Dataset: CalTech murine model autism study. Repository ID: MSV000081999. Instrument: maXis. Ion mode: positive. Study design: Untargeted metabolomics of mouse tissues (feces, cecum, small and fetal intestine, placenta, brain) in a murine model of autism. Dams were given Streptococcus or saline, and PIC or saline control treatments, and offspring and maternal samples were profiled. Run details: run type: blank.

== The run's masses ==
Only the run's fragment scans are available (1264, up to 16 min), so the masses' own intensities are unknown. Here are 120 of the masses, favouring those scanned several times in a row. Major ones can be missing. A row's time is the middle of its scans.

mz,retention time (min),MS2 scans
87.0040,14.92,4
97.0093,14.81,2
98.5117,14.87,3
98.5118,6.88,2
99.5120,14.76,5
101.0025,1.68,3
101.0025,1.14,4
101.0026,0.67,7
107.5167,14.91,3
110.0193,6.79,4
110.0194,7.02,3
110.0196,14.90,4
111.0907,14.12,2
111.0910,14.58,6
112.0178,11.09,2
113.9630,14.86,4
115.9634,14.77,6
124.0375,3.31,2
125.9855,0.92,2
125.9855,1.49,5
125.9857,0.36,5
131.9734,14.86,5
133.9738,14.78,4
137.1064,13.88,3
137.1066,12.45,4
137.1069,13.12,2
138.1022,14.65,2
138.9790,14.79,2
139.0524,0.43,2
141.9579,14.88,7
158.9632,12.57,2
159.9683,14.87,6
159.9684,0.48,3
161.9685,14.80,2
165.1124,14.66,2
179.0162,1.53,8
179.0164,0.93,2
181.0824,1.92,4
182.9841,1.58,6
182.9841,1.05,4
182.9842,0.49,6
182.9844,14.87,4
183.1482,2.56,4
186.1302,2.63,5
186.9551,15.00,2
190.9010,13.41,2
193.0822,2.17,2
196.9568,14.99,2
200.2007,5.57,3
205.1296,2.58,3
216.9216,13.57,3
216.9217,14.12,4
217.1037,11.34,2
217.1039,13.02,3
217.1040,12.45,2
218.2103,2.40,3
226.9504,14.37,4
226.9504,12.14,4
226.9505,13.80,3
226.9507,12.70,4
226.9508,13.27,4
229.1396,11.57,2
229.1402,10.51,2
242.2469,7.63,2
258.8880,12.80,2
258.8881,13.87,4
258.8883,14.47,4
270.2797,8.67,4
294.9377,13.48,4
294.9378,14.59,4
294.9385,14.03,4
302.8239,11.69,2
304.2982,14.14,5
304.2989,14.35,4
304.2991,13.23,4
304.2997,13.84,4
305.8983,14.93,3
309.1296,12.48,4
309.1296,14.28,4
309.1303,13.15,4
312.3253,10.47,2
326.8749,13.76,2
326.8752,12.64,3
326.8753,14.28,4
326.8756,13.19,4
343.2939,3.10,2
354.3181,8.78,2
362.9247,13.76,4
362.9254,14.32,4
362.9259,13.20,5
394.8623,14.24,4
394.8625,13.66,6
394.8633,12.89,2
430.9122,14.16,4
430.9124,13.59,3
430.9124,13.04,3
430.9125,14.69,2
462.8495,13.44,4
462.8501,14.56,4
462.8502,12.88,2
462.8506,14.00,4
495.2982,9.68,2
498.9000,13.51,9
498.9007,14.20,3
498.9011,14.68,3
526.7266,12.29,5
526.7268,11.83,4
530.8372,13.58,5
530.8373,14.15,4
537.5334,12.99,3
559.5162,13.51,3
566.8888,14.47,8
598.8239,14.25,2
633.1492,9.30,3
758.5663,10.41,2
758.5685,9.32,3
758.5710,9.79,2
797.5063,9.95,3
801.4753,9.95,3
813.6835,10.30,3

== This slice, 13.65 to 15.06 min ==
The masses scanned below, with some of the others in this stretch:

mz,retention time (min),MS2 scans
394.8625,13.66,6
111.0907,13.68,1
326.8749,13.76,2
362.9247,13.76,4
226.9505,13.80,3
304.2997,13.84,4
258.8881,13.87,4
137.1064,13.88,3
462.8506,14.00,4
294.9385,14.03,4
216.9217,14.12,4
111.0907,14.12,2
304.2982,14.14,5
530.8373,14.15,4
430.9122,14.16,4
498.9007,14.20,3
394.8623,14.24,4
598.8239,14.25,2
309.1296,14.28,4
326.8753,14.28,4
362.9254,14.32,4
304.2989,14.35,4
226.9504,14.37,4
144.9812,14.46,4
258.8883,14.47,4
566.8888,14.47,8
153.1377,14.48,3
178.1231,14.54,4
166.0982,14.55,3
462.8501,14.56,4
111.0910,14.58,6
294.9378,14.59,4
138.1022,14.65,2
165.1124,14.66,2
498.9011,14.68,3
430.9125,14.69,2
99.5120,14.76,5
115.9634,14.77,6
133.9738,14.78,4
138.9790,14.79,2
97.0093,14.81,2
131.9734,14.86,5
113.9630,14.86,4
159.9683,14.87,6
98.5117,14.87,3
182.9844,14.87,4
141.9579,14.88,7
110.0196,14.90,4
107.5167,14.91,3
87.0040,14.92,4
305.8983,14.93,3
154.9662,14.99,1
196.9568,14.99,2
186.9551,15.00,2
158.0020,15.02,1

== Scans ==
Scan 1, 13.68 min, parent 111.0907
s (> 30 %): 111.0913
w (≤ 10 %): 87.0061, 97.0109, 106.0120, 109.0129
Tentative composition C6H11N2+. This scan alone may not settle the call.

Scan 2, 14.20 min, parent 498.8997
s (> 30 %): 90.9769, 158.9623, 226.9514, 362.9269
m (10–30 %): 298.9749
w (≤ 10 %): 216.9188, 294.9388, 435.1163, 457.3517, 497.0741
Likely salt cluster ion.

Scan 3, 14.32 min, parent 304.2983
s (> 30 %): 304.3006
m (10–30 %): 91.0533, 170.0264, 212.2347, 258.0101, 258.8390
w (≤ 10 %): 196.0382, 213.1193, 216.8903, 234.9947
The ion is C21H38N+.

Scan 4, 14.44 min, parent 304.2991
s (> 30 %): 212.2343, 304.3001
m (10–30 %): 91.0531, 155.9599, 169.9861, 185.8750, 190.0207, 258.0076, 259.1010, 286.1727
The ion is C21H38N+. Much of the strong signal is not assigned to this ion.

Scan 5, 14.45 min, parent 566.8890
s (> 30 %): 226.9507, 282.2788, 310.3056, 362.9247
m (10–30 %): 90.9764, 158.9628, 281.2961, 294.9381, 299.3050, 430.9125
Likely salt cluster ion. This scan alone may not settle the call.

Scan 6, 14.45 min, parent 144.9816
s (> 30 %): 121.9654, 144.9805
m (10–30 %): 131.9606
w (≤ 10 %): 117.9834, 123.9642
Likely inorganic or metal-containing ion.

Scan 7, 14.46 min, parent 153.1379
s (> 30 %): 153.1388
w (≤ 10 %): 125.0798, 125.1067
The ion is C9H17N2+. This scan alone may not settle the call.

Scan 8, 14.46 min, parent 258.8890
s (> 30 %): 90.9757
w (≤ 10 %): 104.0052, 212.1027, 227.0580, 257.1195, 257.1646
Likely inorganic or metal-containing ion.

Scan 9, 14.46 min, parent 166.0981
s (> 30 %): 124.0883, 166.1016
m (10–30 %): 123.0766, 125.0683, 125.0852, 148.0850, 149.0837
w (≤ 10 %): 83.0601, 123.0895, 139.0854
Precursor loses C2H2O to 124.0883.

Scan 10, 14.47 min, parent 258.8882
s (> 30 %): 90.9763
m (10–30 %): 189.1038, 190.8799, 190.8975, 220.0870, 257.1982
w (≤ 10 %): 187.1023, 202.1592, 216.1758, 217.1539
Likely salt cluster ion: CH5O4Cl2Na3K+. This scan alone may not settle the call.

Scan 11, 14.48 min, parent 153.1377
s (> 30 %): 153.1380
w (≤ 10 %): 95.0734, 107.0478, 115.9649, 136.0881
Tentative composition C9H17N2+. This scan alone may not settle the call.

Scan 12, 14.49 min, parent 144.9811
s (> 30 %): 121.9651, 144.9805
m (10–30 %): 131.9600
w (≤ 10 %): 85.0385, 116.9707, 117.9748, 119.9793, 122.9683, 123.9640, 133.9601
Likely inorganic or metal-containing ion.

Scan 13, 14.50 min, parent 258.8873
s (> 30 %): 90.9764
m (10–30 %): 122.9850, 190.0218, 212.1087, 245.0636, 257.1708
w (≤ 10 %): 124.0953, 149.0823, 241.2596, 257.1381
Likely salt cluster ion: CH5O4Cl2Na3K+. This scan alone may not settle the call.

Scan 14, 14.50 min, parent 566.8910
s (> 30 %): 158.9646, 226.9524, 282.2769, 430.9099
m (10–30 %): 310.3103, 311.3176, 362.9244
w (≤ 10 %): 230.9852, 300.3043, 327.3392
Likely salt cluster ion. This scan alone may not settle the call.

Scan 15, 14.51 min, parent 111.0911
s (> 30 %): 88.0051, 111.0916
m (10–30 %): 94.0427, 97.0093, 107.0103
Tentative composition C6H11N2+. This scan alone may not settle the call.

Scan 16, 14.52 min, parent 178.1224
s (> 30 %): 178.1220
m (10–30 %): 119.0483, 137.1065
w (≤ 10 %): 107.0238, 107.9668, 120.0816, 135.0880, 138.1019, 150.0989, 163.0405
Tentative composition C11H16NO+.

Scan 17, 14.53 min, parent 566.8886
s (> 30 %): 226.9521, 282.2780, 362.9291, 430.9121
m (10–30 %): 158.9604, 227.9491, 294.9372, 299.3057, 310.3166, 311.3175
Likely salt cluster ion. This scan alone may not settle the call.

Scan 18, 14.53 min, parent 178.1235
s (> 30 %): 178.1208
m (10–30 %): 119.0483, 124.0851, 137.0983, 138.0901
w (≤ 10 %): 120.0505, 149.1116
Tentative composition C11H16NO+. This scan alone may not settle the call.

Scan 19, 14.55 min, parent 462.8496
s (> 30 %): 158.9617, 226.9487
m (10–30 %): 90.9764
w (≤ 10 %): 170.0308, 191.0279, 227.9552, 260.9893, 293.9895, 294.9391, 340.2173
Likely inorganic or metal-containing ion.

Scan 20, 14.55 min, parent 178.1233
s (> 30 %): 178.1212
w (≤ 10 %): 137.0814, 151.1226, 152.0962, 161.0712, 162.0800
The ion is C11H16NO+. This scan alone may not settle the call.

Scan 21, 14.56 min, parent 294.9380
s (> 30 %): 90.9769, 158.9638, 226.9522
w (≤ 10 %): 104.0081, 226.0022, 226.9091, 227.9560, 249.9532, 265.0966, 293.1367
Likely salt cluster ion.

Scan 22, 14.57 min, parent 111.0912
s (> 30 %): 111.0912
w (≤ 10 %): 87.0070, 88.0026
Tentative composition C6H11N2+. This scan alone may not settle the call.

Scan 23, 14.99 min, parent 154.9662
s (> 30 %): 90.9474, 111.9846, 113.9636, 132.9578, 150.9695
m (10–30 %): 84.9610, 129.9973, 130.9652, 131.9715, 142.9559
Unassigned.

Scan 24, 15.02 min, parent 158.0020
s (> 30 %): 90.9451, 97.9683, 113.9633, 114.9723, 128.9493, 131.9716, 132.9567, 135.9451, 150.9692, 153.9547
Likely inorganic or metal-containing ion. This scan alone may not settle the call.

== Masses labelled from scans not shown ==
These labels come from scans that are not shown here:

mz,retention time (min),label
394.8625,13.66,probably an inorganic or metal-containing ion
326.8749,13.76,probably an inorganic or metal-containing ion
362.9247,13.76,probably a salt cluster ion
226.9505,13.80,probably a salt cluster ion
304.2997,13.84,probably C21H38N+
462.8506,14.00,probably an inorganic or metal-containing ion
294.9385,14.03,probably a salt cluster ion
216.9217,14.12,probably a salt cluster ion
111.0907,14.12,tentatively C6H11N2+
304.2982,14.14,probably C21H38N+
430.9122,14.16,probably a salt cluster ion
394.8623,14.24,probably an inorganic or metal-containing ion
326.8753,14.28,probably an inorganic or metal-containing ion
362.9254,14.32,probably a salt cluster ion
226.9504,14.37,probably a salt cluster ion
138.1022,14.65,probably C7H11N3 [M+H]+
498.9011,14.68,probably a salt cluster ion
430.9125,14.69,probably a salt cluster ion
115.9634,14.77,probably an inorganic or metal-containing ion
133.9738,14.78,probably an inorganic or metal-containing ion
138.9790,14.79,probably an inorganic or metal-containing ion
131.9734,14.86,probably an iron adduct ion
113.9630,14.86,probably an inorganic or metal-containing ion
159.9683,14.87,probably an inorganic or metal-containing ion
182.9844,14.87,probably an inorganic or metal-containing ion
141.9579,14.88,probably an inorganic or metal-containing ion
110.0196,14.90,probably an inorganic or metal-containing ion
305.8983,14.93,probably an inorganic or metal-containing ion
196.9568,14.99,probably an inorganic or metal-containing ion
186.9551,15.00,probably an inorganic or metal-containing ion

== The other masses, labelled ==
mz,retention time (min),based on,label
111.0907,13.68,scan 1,tentatively C6H11N2+
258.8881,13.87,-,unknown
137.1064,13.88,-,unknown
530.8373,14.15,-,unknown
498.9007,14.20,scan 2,probably a salt cluster ion
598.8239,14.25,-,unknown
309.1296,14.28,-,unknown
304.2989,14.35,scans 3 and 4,probably C21H38N+
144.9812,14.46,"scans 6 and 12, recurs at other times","probably an inorganic or metal-containing ion (perhaps background, or a peak's tail)"
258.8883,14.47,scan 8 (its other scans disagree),probably an inorganic or metal-containing ion
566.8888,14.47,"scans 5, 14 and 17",probably a salt cluster ion
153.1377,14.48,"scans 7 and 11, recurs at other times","probably C9H17N2+ (perhaps background, or a peak's tail)"
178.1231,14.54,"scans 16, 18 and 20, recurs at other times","tentatively C11H16NO+ (perhaps background, or a peak's tail)"
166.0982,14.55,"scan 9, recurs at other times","unknown (perhaps background, or a peak's tail)"
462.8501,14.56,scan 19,probably an inorganic or metal-containing ion
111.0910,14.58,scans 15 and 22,tentatively C6H11N2+
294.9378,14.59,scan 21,probably a salt cluster ion
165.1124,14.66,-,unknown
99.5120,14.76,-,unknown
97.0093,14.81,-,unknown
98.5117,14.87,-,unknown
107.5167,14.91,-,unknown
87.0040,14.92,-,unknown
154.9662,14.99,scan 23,unknown
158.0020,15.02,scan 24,probably an inorganic or metal-containing ion